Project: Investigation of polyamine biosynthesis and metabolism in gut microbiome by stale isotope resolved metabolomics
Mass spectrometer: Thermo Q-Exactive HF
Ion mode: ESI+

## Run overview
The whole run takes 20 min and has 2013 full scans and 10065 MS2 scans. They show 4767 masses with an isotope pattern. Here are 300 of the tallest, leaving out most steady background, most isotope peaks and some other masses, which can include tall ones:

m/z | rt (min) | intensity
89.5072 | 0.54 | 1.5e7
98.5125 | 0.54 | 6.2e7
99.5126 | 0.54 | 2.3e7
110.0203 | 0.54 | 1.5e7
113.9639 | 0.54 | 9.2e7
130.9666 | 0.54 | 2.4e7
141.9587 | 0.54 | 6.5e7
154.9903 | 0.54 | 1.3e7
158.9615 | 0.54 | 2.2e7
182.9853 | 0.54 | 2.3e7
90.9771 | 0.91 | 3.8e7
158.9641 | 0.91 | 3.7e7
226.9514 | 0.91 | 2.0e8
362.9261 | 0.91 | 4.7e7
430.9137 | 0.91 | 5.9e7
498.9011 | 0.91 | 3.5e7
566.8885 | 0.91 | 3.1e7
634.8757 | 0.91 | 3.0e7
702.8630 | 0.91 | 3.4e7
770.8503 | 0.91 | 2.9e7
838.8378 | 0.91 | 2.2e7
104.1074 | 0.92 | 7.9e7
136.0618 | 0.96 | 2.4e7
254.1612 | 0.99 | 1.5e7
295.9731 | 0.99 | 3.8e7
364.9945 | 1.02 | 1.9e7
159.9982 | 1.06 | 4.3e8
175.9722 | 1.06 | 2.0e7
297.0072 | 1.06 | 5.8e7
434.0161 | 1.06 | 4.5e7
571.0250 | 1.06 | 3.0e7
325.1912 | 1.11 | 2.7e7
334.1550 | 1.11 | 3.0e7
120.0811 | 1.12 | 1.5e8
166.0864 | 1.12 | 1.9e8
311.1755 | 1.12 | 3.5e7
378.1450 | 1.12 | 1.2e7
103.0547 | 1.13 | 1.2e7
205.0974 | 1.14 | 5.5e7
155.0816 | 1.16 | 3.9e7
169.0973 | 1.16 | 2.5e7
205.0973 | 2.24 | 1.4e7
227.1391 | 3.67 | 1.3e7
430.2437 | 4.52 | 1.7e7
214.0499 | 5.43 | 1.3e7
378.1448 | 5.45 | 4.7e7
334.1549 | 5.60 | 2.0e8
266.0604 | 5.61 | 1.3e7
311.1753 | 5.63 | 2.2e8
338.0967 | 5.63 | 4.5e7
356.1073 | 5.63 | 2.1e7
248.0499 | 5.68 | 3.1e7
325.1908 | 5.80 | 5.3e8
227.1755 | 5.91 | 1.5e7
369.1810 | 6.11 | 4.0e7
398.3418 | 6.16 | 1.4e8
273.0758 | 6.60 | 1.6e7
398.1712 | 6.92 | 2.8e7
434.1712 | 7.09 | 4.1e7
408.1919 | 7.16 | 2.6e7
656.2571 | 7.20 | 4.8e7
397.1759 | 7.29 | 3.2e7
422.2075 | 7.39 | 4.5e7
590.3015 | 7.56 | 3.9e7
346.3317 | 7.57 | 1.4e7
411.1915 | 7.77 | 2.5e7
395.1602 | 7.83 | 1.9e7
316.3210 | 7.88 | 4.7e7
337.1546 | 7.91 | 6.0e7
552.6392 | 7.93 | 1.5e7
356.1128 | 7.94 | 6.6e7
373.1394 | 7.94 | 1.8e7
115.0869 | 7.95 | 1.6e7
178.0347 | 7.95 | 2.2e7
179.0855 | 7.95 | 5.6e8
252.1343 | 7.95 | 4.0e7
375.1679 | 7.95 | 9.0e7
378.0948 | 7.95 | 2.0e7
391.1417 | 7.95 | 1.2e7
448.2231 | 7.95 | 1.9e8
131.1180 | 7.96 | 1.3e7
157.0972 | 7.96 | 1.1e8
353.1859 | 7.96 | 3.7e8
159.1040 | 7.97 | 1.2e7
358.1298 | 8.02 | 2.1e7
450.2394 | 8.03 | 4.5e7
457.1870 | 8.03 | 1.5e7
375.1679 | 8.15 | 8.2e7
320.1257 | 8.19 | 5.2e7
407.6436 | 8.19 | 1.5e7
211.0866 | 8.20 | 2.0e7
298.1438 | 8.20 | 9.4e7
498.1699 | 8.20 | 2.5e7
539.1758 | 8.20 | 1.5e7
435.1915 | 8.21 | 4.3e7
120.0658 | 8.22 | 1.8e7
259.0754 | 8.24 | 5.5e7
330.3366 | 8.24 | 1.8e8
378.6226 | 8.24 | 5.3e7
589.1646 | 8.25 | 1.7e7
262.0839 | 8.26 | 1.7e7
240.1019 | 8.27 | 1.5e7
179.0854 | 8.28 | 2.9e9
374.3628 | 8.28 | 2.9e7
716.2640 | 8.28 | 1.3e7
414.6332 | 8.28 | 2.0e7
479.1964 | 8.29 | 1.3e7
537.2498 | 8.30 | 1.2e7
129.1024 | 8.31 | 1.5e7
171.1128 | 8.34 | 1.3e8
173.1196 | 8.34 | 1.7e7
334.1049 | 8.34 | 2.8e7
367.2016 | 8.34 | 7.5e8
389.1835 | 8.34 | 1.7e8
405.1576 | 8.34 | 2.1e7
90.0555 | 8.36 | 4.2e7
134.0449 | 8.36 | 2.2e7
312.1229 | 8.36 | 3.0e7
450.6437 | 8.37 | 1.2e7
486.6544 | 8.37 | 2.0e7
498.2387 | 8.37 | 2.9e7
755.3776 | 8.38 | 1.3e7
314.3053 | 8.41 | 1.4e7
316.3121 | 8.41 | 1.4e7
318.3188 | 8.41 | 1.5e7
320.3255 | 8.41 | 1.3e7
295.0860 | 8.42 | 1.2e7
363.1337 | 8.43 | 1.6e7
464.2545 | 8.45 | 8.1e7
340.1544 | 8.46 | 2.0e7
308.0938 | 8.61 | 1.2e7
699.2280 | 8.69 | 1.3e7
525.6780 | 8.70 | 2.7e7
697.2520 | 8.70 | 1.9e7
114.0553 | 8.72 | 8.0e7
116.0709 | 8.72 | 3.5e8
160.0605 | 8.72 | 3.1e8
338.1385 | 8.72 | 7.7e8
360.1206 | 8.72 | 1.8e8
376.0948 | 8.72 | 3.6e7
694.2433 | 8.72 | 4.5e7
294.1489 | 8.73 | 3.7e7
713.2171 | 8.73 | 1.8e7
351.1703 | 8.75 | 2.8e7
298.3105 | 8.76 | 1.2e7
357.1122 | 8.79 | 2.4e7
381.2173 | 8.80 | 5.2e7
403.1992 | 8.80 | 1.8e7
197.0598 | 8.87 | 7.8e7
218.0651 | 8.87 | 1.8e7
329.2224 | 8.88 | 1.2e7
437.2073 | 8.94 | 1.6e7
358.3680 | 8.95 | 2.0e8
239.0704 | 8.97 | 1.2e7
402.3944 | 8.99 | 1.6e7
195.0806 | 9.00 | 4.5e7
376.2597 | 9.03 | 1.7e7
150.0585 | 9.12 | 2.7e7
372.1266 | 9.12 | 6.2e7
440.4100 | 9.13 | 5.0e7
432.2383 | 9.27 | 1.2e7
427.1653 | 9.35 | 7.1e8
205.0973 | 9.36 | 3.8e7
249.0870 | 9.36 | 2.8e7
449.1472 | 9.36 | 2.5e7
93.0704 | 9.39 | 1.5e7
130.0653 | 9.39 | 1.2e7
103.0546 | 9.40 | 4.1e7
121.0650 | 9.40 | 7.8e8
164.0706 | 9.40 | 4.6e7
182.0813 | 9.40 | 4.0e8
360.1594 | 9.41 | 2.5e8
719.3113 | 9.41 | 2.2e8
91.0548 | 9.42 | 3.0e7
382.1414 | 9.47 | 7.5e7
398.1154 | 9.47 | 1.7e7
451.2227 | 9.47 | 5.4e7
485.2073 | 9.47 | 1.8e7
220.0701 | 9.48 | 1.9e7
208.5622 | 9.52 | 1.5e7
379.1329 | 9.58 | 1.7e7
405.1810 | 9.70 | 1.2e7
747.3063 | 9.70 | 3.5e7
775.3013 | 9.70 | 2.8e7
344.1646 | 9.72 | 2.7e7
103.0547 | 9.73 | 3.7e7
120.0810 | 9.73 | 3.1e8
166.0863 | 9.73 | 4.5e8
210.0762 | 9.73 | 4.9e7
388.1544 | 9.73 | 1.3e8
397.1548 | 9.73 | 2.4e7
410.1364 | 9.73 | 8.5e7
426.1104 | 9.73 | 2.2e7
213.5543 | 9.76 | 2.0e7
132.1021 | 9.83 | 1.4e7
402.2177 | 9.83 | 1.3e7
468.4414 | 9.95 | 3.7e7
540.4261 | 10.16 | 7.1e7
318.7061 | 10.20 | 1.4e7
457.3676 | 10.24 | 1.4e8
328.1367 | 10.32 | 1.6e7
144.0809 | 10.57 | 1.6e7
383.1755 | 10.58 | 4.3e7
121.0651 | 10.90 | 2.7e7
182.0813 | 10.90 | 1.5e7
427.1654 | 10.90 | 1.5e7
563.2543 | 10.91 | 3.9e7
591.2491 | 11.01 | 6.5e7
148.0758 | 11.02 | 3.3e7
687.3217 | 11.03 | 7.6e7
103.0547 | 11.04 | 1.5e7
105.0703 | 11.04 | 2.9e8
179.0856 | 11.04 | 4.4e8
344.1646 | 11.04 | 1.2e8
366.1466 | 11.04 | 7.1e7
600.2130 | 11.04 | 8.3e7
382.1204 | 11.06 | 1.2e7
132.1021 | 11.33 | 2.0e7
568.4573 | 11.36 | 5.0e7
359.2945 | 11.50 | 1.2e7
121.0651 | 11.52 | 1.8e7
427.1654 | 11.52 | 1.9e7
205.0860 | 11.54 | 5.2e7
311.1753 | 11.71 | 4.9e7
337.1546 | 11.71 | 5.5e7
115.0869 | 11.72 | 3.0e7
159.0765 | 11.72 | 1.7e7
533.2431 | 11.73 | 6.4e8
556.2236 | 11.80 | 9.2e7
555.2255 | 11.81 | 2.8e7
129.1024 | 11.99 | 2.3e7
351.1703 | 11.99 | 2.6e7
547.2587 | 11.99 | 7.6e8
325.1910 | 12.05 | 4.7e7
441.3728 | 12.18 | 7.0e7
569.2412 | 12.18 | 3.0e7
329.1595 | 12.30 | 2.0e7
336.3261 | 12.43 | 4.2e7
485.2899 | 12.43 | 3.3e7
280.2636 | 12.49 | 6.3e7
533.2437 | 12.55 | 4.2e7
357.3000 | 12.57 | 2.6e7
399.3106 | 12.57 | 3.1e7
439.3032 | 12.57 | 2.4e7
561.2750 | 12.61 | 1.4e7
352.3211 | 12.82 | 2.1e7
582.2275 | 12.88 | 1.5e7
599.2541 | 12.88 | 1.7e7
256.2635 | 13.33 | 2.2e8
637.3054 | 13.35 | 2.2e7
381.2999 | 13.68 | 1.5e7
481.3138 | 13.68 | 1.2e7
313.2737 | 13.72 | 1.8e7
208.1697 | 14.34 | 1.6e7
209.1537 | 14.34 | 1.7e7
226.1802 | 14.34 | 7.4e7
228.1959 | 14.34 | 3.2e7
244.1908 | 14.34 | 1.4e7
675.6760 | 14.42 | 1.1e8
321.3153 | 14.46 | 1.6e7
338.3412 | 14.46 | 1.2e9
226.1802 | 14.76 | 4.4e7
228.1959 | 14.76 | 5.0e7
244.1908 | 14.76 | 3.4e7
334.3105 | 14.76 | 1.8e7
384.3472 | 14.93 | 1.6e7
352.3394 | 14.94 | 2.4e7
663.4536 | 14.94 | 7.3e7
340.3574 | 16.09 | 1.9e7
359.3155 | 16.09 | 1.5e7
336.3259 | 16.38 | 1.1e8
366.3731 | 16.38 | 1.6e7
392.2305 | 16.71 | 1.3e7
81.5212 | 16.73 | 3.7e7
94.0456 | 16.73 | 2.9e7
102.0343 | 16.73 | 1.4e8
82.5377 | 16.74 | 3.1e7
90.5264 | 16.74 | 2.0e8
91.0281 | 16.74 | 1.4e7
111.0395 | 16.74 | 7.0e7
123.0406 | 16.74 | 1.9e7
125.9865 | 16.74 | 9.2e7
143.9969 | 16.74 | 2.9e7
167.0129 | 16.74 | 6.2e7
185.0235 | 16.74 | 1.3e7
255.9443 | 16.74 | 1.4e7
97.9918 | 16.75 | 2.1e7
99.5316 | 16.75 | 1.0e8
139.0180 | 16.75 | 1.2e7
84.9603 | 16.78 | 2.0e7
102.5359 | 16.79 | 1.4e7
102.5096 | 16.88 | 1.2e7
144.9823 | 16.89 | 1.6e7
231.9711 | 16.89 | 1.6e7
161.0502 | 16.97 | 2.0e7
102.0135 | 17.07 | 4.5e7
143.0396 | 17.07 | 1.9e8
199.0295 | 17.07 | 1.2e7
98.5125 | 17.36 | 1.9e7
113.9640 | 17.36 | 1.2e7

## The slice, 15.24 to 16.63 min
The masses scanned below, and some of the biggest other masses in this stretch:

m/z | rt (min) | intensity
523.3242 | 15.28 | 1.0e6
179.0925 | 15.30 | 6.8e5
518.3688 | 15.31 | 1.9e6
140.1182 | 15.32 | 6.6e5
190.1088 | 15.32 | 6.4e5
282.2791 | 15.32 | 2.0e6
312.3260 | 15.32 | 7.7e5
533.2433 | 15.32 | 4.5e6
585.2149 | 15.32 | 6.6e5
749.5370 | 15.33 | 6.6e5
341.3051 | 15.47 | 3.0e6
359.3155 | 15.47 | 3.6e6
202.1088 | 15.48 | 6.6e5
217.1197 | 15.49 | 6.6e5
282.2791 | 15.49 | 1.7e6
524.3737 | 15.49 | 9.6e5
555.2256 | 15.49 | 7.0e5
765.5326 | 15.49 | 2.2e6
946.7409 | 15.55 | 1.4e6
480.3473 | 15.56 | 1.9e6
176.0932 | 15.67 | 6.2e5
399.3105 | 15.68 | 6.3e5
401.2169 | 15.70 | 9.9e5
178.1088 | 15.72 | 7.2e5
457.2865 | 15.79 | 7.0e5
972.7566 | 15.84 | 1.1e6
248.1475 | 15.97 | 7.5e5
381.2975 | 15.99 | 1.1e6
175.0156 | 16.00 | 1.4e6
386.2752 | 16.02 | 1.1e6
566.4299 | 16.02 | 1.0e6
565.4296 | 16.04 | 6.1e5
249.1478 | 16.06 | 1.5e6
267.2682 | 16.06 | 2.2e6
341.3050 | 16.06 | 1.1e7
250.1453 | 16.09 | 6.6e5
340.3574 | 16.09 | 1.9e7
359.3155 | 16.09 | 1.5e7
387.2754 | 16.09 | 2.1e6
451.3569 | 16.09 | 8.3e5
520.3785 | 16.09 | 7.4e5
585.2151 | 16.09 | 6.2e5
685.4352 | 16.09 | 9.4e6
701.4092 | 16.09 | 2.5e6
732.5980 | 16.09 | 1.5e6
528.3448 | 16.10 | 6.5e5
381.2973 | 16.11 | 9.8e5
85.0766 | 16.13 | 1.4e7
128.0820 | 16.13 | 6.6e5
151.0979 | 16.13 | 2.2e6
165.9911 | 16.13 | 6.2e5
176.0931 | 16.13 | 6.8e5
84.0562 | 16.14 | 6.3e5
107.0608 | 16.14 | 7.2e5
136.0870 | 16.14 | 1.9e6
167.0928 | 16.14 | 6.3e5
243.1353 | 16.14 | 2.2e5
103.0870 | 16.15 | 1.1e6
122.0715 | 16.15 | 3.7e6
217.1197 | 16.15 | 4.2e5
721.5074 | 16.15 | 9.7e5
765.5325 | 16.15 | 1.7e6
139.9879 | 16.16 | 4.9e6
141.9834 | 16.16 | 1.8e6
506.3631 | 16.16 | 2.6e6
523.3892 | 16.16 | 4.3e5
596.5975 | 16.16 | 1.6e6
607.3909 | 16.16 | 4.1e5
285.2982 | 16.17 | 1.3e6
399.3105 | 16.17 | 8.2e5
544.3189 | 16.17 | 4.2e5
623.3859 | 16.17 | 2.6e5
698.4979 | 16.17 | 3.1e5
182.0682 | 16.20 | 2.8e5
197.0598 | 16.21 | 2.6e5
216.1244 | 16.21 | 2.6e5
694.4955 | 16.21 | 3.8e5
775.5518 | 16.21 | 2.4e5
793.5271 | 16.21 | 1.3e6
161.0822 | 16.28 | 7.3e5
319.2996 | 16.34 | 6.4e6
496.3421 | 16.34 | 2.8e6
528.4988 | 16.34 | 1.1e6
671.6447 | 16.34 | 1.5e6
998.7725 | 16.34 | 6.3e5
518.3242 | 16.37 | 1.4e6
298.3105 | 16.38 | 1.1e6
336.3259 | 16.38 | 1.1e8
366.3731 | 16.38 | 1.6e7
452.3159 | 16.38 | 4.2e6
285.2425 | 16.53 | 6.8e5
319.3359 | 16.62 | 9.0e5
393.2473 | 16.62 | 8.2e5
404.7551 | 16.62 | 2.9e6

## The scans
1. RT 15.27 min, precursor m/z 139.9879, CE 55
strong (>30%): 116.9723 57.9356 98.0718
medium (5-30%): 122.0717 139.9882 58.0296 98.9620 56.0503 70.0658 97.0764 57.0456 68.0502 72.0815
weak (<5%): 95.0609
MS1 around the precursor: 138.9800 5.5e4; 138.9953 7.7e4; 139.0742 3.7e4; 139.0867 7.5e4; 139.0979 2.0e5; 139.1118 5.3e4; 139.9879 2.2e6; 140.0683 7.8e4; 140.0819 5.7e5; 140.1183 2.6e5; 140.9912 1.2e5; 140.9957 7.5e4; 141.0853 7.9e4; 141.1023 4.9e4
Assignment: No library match. No confident formula.

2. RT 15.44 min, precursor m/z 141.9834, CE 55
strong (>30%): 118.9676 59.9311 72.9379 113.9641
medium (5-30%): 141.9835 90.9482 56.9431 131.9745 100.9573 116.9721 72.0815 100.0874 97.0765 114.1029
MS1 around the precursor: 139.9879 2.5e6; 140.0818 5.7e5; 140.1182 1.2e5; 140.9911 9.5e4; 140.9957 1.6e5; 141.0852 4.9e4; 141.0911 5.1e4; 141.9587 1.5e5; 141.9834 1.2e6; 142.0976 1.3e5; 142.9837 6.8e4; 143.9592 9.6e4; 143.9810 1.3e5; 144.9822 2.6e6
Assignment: Likely inorganic or metal-containing ion.

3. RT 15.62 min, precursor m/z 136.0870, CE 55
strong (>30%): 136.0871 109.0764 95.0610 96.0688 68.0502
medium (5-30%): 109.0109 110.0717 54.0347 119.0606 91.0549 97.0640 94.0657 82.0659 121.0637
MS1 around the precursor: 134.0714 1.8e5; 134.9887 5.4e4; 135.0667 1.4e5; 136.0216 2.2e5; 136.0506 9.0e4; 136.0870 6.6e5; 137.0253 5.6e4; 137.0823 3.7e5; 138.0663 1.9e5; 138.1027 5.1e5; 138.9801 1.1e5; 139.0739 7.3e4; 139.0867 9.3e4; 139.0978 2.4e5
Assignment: Ion formula C7H10N3+; adduct and structure open.
Peak assignments: 54.0347 C3H4N+; 68.0502 C4H6N+; 82.0659 C5H8N+; 94.0657 C6H8N+; 95.0610 C5H7N2+; 109.0764 C6H9N2+; 110.0717 C5H8N3+; 119.0606 C7H7N2+; 121.0637 C6H7N3+•; 136.0871 C7H10N3+ precursor

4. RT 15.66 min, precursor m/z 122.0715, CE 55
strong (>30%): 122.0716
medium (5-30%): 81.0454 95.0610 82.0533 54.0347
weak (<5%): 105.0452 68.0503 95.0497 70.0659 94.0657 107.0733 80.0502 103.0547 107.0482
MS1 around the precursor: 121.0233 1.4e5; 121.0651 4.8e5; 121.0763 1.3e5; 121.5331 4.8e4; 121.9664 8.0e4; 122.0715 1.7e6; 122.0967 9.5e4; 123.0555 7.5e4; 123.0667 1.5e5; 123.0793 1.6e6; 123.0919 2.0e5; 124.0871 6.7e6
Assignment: Ion formula C6H8N3+; adduct and structure open.
Peak assignments: 54.0347 C3H4N+; 68.0503 C4H6N+; 80.0502 C5H6N+; 81.0454 C4H5N2+; 95.0610 C5H7N2+; 105.0452 C6H5N2+; 122.0716 C6H8N3+ precursor

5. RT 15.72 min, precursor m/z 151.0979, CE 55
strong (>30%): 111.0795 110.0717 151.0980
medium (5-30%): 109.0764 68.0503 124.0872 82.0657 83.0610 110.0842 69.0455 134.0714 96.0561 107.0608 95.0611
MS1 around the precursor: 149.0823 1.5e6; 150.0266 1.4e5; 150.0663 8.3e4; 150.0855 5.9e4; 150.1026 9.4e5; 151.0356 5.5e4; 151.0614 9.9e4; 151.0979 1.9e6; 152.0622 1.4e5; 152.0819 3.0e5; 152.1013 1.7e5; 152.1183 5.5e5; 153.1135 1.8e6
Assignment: Ion formula C7H11N4+; adduct and structure open.
Peak assignments: 68.0503 C4H6N+; 69.0455 C3H5N2+; 82.0657 C5H8N+; 83.0610 C4H7N2+; 95.0611 C5H7N2+; 96.0561 C4H6N3+; 107.0608 C6H7N2+; 109.0764 C6H9N2+; 110.0717 C5H8N3+; 124.0872 C6H10N3+; 134.0714 C7H8N3+; 151.0980 C7H11N4+ precursor

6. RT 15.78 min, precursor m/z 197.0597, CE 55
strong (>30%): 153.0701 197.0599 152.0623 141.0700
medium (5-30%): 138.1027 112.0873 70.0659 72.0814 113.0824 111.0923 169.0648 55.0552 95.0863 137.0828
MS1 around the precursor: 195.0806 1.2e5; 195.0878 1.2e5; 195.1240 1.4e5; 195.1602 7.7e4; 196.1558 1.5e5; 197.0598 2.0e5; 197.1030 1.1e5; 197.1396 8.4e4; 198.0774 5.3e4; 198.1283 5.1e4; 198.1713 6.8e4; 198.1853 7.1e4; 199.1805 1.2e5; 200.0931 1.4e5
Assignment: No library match. No confident formula. Mass differences fit CO to 169.0648, CO2 to 153.0701. Low-mass fragments fit 141.0700 C11H9+, 137.0828 C6H9N4+, 72.0814 C4H10N+, 70.0659 C4H8N+. Possible markers: 70.0659 (proline immonium).

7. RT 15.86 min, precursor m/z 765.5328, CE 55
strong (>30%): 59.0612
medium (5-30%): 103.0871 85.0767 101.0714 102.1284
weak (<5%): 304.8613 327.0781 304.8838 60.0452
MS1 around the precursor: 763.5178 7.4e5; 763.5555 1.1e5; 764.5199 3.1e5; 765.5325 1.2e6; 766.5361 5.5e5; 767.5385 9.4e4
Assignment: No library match. No confident formula. Low-mass fragments fit 103.0871 C4H11N2O+, 102.1284 C6H16N+, 101.0714 C4H9N2O+, 85.0767 C4H9N2+.

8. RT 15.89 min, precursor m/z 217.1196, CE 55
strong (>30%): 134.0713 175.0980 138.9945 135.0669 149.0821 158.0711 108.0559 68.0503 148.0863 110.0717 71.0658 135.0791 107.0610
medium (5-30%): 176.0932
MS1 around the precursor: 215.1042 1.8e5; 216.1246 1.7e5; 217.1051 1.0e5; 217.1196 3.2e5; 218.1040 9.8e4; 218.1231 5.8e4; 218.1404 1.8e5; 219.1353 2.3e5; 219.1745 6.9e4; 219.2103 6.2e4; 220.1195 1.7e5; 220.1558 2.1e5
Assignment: Best ion formula, uncertain: C10H13N6+. This scan alone may not settle the call.
Peak assignments: 68.0503 C4H6N+; 107.0610 C6H7N2+; 108.0559 C5H6N3+; 110.0717 C5H8N3+; 134.0713 C7H8N3+; 135.0669 C6H7N4+; 135.0791 C7H9N3+•; 149.0821 C7H9N4+; 158.0711 C9H8N3+; 175.0980 C9H11N4+; 176.0932 C8H10N5+
Possible structures for C10H12N6 [M+H]+ (probability): N#CCN(CC#N)CCN(CC#N)CC#N, p=16%; other, p=84%

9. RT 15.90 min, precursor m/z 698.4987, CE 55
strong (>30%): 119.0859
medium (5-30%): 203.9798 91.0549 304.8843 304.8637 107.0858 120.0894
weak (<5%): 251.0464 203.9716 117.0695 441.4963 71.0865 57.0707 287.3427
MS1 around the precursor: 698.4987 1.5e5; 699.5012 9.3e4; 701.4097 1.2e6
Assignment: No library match. No confident formula. Low-mass fragments fit 119.0859 C9H11+, 107.0858 C8H11+, 91.0549 C7H7+.

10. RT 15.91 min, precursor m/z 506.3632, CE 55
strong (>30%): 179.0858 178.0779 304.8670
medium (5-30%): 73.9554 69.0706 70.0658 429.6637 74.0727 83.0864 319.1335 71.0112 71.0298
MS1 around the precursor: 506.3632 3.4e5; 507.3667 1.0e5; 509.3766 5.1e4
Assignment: Best ion formula, uncertain: C33H48NO3+.
Peak assignments: 69.0706 C5H9+; 70.0658 C4H8N+; 83.0864 C6H11+; 178.0779 C14H10+•; 179.0858 C14H11+

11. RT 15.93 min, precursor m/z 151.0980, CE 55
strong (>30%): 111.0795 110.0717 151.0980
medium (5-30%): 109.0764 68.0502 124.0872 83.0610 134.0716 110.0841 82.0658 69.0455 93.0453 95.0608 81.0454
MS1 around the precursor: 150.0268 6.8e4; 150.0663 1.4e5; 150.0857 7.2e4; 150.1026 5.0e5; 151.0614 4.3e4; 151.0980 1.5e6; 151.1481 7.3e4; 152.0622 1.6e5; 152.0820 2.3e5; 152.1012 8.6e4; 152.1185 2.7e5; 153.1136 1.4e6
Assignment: Ion formula C7H11N4+; adduct and structure open.
Peak assignments: 68.0502 C4H6N+; 69.0455 C3H5N2+; 81.0454 C4H5N2+; 82.0658 C5H8N+; 83.0610 C4H7N2+; 93.0453 C5H5N2+; 95.0608 C5H7N2+; 109.0764 C6H9N2+; 110.0717 C5H8N3+; 124.0872 C6H10N3+; 134.0716 C7H8N3+; 151.0980 C7H11N4+ precursor

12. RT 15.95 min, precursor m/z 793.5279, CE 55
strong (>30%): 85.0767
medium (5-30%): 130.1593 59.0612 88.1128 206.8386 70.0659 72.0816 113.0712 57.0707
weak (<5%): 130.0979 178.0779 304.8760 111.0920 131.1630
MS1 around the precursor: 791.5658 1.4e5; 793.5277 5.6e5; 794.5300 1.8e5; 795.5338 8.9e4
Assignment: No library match. No confident formula. Low-mass fragments fit 130.1593 C8H20N+, 113.0712 C5H9N2O+, 88.1128 C5H14N+, 85.0767 C4H9N2+, 72.0816 C4H10N+, 70.0659 C4H8N+.

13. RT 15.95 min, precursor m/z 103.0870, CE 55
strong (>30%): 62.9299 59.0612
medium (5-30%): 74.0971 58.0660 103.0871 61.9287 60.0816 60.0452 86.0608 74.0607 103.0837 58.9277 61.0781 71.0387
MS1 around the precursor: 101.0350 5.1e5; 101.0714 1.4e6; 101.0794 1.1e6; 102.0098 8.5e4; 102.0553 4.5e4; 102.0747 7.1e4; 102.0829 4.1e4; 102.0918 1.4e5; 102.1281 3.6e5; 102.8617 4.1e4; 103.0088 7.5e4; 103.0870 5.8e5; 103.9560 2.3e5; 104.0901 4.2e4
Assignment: Best ion formula, uncertain: C4H11N2O+.

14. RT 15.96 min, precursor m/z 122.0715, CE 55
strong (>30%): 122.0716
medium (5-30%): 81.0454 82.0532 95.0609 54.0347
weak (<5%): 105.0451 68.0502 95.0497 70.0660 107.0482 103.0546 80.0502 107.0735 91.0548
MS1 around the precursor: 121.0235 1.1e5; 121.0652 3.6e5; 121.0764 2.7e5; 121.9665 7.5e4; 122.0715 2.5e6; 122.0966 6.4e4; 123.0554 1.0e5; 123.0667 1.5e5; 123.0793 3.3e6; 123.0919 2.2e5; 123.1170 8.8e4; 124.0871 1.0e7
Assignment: Ion formula C6H8N3+; adduct and structure open.
Peak assignments: 54.0347 C3H4N+; 68.0502 C4H6N+; 80.0502 C5H6N+; 81.0454 C4H5N2+; 95.0609 C5H7N2+; 105.0451 C6H5N2+; 107.0482 C5H5N3+•; 122.0716 C6H8N3+ precursor

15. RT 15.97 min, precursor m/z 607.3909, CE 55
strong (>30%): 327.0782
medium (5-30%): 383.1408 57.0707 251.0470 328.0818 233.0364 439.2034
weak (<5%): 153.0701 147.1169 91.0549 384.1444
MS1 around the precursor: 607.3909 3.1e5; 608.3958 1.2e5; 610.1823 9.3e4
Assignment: Ion C38H56O4P+, likely [M+H]+ of C38H55O4P; structure open.

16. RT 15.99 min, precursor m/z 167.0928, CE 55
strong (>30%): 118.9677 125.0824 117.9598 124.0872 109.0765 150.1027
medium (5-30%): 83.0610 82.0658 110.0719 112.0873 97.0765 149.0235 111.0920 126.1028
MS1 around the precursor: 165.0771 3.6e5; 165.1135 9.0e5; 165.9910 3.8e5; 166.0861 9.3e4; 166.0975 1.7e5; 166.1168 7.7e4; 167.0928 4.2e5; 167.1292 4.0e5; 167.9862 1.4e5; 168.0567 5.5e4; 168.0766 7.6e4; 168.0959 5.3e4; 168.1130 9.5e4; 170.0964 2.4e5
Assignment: Best ion formula, uncertain: C7H11N4O+.
Peak assignments: 82.0658 C5H8N+; 83.0610 C4H7N2+; 97.0765 C5H9N2+; 109.0765 C6H9N2+; 110.0719 C5H8N3+; 111.0920 C6H11N2+; 112.0873 C5H10N3+; 124.0872 C6H10N3+; 125.0824 C5H9N4+

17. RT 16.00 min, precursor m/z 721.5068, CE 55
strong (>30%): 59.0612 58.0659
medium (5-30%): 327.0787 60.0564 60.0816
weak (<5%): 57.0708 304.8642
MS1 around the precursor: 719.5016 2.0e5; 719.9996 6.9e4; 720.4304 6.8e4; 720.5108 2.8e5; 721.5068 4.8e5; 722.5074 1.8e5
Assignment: Best ion formula, uncertain: C44H70N2O4P+. This ion alone may not settle the call.
Peak assignments: 57.0708 C4H9+; 58.0659 C3H8N+; 59.0612 C2H7N2+; 60.0816 C3H10N+

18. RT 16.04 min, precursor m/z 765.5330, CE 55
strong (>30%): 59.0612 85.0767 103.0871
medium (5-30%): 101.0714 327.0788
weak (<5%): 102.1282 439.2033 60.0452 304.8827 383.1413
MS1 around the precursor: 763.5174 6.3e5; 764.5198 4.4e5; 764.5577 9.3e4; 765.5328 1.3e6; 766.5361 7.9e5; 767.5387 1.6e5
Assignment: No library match. No confident formula. Low-mass fragments fit 103.0871 C4H11N2O+, 101.0714 C4H9N2O+, 85.0767 C4H9N2+.

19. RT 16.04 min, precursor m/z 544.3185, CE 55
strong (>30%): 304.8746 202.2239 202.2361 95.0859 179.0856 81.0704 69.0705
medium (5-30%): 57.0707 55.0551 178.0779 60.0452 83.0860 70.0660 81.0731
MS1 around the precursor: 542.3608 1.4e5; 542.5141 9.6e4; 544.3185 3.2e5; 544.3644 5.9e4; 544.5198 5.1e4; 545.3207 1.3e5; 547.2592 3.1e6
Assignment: Appears at about the same time as scan 10, and the two masses fit one molecule, C33H47NO3, as [M+H]+ there and [M+K]+ here. So this ion is probably C33H47KNO3+.
Peak assignments: 55.0551 C4H7+; 57.0707 C4H9+; 60.0452 C2H6NO+; 69.0705 C5H9+; 70.0660 C4H8N+; 81.0704 C6H9+; 83.0860 C6H11+; 95.0859 C7H11+; 178.0779 C14H10+•; 179.0856 C14H11+

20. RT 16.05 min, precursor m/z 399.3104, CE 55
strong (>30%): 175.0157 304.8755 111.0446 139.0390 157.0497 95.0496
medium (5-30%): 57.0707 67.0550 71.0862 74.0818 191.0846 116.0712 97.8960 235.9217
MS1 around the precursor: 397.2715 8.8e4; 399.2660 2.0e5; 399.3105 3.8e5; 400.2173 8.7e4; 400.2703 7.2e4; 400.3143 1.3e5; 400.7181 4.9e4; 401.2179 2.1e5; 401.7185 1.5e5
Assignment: Ion C23H43O5+, likely [M+H]+ of C23H42O5; structure open. Likely class: Fatty Acyls.
Peak assignments: 57.0707 C4H9+; 67.0550 C5H7+; 71.0862 C5H11+; 95.0496 C6H7O+; 111.0446 C6H7O2+; 139.0390 C7H7O3+; 157.0497 C7H9O4+

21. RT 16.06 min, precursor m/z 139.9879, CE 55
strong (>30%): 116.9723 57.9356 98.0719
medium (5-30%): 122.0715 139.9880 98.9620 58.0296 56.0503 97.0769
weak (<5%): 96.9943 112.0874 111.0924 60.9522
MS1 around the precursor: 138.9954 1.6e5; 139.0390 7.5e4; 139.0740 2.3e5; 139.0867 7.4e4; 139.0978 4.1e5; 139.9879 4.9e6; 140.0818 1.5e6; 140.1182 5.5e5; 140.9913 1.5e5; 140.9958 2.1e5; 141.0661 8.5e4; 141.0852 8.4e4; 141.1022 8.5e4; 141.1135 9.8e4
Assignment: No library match. No confident formula.

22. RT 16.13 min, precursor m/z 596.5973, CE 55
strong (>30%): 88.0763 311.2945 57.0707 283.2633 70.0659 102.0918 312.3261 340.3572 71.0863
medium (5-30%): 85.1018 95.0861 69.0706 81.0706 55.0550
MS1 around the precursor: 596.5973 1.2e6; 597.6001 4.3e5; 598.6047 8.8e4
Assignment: Ion formula C38H78NO3+; adduct and structure open.
Peak assignments: 55.0550 C4H7+; 57.0707 C4H9+; 69.0706 C5H9+; 71.0863 C5H11+; 81.0706 C6H9+; 85.1018 C6H13+; 95.0861 C7H11+

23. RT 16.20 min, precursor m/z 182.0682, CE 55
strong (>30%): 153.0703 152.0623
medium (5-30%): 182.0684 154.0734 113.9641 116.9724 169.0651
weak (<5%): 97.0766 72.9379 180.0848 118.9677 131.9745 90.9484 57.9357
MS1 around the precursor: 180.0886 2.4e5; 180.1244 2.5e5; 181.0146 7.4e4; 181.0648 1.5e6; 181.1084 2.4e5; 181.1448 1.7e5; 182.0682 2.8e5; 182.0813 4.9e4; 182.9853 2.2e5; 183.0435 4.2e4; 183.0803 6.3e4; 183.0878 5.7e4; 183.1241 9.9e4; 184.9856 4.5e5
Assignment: Ion C13H9O+, likely [M+H]+ of C13H8O; structure open. What was isolated is the M+1 isotope of that ion.

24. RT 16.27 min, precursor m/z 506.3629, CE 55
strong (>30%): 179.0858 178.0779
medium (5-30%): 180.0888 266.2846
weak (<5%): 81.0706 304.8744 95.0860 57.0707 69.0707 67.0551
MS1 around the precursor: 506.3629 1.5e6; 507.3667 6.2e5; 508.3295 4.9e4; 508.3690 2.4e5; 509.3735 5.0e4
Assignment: Best ion formula, uncertain: C33H48NO3+.
Peak assignments: 81.0706 C6H9+; 178.0779 C14H10+•; 179.0858 C14H11+; 266.2846 C18H36N+

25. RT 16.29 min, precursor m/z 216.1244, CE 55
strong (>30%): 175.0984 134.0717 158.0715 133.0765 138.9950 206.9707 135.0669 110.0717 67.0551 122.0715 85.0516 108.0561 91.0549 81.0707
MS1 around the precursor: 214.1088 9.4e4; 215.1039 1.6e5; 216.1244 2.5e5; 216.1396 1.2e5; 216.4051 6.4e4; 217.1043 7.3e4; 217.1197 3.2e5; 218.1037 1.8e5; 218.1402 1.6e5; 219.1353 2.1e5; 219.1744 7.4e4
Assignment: Best ion formula, uncertain: C11H14N5+.
Peak assignments: 67.0551 C5H7+; 81.0707 C6H9+; 91.0549 C7H7+; 108.0561 C5H6N3+; 110.0717 C5H8N3+; 122.0715 C6H8N3+; 133.0765 C8H9N2+; 134.0717 C7H8N3+; 135.0669 C6H7N4+; 158.0715 C9H8N3+; 175.0984 C9H11N4+

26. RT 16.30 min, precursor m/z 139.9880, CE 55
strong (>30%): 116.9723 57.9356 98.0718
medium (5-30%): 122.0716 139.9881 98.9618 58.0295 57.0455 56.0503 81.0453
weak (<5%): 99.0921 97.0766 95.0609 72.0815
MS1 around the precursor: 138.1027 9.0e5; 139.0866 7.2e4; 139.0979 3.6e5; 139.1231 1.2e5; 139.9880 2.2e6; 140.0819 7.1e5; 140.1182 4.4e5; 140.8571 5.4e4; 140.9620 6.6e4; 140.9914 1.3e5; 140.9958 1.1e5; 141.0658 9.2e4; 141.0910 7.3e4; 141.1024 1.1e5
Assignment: Likely nickel adduct ion: NiC4H6N2+.

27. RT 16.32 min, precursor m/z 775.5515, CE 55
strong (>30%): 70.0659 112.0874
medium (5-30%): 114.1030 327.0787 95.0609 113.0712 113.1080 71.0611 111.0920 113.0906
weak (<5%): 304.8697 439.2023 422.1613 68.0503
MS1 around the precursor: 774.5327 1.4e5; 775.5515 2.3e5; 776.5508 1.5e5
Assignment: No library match. No confident formula. Low-mass fragments fit 114.1030 C5H12N3+, 113.1080 C6H13N2+, 113.0712 C5H9N2O+, 112.0874 C5H10N3+, 111.0920 C6H11N2+, 95.0609 C5H7N2+, 71.0611 C3H7N2+, 70.0659 C4H8N+. Possible markers: 70.0659 (proline immonium).

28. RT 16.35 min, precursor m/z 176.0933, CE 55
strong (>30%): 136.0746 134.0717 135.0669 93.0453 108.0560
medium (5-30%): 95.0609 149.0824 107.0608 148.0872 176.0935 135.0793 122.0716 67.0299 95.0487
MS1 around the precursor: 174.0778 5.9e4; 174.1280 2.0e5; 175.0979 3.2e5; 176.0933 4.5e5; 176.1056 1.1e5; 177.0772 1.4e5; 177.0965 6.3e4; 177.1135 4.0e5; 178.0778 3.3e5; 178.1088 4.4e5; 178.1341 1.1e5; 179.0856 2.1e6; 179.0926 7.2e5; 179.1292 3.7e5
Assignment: This mass peaks at the same time as that of scan 8, whose fragments include this mass, so it may be a piece broken off in the ion source. Without that clue: Ion formula C8H10N5+; adduct and structure open.
Peak assignments: 67.0299 C3H3N2+; 93.0453 C5H5N2+; 95.0487 C4H5N3+•; 95.0609 C5H7N2+; 107.0608 C6H7N2+; 108.0560 C5H6N3+; 122.0716 C6H8N3+; 134.0717 C7H8N3+; 135.0669 C6H7N4+; 135.0793 C7H9N3+•; 136.0746 C6H8N4+•; 149.0824 C7H9N4+; 176.0935 C8H10N5+ precursor

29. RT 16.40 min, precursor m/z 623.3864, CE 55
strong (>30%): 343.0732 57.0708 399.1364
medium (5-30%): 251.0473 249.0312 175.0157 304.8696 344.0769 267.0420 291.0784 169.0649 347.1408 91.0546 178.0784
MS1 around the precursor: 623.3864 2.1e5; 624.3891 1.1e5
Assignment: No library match. No confident formula. Low-mass fragments fit 91.0546 C7H7+.

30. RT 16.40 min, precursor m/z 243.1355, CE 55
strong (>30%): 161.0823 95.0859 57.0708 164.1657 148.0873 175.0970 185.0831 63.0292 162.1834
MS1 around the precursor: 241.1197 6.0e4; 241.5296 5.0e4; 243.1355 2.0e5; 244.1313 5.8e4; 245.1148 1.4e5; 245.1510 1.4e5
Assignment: Ion formula C12H15N6+; adduct and structure open. This ion alone may not settle the call.
Peak assignments: 57.0708 C4H9+; 95.0859 C7H11+; 148.0873 C8H10N3+; 161.0823 C8H9N4+; 185.0831 C10H9N4+

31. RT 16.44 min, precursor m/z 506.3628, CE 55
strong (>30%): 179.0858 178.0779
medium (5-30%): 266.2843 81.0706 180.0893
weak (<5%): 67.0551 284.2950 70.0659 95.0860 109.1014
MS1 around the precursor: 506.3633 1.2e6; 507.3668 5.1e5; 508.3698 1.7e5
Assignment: Best ion formula, uncertain: C33H48NO3+.
Peak assignments: 67.0551 C5H7+; 81.0706 C6H9+; 178.0779 C14H10+•; 179.0858 C14H11+; 284.2950 C18H38NO+

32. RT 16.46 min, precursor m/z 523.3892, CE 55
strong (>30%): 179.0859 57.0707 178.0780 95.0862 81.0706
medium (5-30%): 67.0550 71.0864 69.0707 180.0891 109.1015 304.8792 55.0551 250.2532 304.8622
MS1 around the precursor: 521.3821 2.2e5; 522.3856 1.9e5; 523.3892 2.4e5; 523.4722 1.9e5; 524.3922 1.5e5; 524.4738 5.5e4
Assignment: This mass peaks at the same time as that of scan 10, and the two masses fit one molecule, C33H47NO3, as [M+H]+ there and [M+NH4]+ here. The ion is then C33H51N2O3+.
Peak assignments: 55.0551 C4H7+; 57.0707 C4H9+; 67.0550 C5H7+; 69.0707 C5H9+; 71.0864 C5H11+; 81.0706 C6H9+; 95.0862 C7H11+; 109.1015 C8H13+; 178.0780 C14H10+•; 179.0859 C14H11+; 250.2532 C17H32N+

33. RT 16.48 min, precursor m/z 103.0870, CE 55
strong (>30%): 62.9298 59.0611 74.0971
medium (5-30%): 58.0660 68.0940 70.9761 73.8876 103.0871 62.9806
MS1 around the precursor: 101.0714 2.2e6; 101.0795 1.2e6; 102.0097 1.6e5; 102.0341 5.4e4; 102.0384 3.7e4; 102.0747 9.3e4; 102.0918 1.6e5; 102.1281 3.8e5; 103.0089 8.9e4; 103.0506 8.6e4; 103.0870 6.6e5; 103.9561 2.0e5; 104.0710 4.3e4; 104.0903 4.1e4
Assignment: Best ion formula, uncertain: C4H11N2O+.

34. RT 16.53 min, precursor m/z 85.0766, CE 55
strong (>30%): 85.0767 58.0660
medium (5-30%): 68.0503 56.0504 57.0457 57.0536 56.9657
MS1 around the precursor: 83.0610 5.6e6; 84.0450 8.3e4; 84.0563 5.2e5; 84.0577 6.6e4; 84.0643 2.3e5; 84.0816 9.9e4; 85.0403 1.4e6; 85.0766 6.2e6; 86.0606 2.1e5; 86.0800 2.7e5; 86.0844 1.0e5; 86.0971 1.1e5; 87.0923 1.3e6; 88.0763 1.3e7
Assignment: Ion C4H9N2+, likely [M+H]+ of C4H8N2; structure open.
Peak assignments: 56.0504 C3H6N+; 57.0457 C2H5N2+; 58.0660 C3H8N+; 68.0503 C4H6N+; 85.0767 C4H9N2+ precursor

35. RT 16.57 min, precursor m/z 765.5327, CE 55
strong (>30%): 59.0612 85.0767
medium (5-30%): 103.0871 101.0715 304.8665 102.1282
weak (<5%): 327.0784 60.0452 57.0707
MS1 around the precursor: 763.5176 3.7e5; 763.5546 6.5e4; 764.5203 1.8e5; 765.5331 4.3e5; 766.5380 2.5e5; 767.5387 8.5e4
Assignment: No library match. No confident formula. Low-mass fragments fit 103.0871 C4H11N2O+, 102.1282 C6H16N+, 101.0715 C4H9N2O+, 85.0767 C4H9N2+.

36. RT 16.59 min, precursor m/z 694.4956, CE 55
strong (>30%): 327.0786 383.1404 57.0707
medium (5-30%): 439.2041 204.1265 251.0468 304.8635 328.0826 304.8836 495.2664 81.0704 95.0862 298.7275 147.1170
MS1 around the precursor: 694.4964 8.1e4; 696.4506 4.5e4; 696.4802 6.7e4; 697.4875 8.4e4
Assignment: Best ion formula, uncertain: C43H69NO4P+.
Peak assignments: 57.0707 C4H9+; 81.0704 C6H9+; 95.0862 C7H11+; 147.1170 C11H15+; 327.0786 C18H16O4P+; 439.2041 C26H32O4P+; 495.2664 C30H40O4P+

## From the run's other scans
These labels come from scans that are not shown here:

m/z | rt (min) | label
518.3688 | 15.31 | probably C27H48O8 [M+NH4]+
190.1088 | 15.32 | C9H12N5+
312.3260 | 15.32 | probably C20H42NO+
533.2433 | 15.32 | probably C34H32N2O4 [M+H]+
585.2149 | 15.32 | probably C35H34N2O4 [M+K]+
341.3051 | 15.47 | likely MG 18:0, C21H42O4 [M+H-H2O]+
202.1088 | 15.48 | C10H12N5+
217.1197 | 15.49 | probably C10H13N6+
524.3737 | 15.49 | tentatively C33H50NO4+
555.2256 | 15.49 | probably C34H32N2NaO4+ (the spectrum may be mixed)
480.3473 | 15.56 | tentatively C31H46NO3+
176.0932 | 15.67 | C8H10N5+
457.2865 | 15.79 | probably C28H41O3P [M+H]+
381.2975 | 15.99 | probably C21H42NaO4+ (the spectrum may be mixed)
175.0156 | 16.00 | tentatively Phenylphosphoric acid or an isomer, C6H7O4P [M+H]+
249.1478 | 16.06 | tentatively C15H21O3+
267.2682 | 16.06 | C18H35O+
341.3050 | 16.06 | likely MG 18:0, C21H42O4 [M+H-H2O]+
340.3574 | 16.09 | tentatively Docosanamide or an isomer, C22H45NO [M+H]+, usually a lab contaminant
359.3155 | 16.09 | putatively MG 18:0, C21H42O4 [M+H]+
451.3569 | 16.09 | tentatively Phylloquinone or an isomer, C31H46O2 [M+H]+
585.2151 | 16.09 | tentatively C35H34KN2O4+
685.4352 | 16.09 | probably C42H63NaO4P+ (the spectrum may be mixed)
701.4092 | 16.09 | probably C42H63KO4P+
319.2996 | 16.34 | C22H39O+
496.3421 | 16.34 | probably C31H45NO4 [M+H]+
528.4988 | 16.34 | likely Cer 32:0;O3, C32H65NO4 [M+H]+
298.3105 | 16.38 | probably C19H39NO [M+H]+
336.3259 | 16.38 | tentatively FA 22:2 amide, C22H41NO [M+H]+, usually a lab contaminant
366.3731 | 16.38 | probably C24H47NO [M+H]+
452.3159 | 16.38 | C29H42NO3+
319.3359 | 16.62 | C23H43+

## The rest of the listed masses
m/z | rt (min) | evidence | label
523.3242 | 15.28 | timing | probably [M+Na]+ of the molecule that gives 518.3688 (C27H48O8)
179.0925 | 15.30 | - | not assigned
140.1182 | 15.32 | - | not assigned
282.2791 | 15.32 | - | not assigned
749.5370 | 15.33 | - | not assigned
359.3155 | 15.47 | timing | probably [M+H]+ of the molecule that gives 341.3051 (likely MG 18:0)
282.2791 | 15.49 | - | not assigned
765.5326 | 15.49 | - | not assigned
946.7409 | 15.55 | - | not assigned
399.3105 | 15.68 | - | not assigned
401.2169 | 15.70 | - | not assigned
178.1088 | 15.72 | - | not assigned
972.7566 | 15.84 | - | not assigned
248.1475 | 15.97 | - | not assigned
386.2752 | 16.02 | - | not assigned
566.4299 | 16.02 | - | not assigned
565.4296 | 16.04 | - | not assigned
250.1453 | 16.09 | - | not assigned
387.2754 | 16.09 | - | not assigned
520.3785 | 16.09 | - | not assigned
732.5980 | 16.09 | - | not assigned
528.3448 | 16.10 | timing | probably [M+Na]+ of the molecule that gives 506.3631 (tentatively C33H47NO3)
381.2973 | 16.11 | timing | probably [M+Na]+ of the molecule that gives 359.3155 (putatively MG 18:0)
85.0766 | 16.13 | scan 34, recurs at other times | probably C4H8N2 [M+H]+ (perhaps background, or a peak's tail)
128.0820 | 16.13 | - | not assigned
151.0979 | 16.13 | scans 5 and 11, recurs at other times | C7H11N4+ (perhaps background, or a peak's tail)
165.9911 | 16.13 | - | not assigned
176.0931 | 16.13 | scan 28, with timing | C8H10N5+, probably an in-source fragment of the molecule that gives 217.1197 (tentatively C10H13N6+)
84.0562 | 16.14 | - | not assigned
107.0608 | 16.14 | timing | probably an in-source fragment of the molecule that gives 176.0931 (C8H10N5+)
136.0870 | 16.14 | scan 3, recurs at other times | C7H10N3+ (perhaps background, or a peak's tail)
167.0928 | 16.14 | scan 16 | tentatively C7H11N4O+
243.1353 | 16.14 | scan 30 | probably C12H15N6+
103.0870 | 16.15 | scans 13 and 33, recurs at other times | tentatively C4H11N2O+ (perhaps background, or a peak's tail)
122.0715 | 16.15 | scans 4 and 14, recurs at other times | C6H8N3+ (perhaps background, or a peak's tail)
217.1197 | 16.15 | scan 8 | tentatively C10H13N6+
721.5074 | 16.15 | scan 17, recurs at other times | tentatively C44H70N2O4P+ (perhaps background, or a peak's tail)
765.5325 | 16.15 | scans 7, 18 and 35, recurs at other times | not assigned (perhaps background, or a peak's tail)
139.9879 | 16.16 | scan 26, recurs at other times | probably a nickel adduct ion (perhaps background, or a peak's tail)
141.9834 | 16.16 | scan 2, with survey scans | probably an isotope peak of 139.9879
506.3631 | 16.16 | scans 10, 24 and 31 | tentatively C33H48NO3+, which with 528.3448, 523.3892 and 544.3189 fits [M+H]+ of C33H47NO3
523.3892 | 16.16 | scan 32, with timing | probably [M+NH4]+ of the molecule that gives 506.3631 (tentatively C33H47NO3)
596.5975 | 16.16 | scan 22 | C38H78NO3+
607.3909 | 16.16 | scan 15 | probably C38H55O4P [M+H]+
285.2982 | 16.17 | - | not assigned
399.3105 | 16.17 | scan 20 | probably C23H42O5 [M+H]+
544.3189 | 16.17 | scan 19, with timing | probably [M+K]+ of the molecule that gives 506.3631 (tentatively C33H47NO3)
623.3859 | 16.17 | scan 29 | not assigned
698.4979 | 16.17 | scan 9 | not assigned
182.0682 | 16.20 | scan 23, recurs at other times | perhaps an isotope peak of C13H9O+ (perhaps background, or a peak's tail)
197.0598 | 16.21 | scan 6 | not assigned
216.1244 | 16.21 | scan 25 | tentatively C11H14N5+
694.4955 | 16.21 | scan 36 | tentatively C43H69NO4P+
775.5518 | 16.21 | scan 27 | not assigned
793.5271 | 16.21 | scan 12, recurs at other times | not assigned (perhaps background, or a peak's tail)
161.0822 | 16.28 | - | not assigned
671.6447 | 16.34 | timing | probably [2M+H]+ of the molecule that gives 336.3259 (tentatively FA 22:2 amide), usually a lab contaminant
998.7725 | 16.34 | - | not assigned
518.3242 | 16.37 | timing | probably [M+Na]+ of the molecule that gives 496.3421 (C31H45NO4)
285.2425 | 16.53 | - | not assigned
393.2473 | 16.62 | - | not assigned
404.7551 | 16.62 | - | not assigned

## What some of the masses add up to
- At 15.31 min, 2 masses probably come from one molecule, C27H48O8: 518.3688 [M+NH4]+ and 523.3242 [M+Na]+.
- At 15.47 min, 2 masses probably come from one molecule, likely MG 18:0 (C21H42O4): 341.3051 [M+H-H2O]+ and 359.3155 [M+H]+.
- At 16.09 min, 2 masses probably come from one molecule, putatively MG 18:0 (C21H42O4): 359.3155 [M+H]+ and 381.2973 [M+Na]+.
- At 16.16 min, 4 masses probably come from one molecule, C33H47NO3: 506.3631 [M+H]+, 528.3448 [M+Na]+, 523.3892 [M+NH4]+ and 544.3189 [M+K]+.
- At 16.34 min, 2 masses probably come from one molecule, C31H45NO4: 496.3421 [M+H]+ and 518.3242 [M+Na]+.
- At 16.38 min, 2 masses probably come from one molecule, tentatively FA 22:2 amide (C22H41NO), usually a lab contaminant: 336.3259 [M+H]+ and 671.6447 [2M+H]+.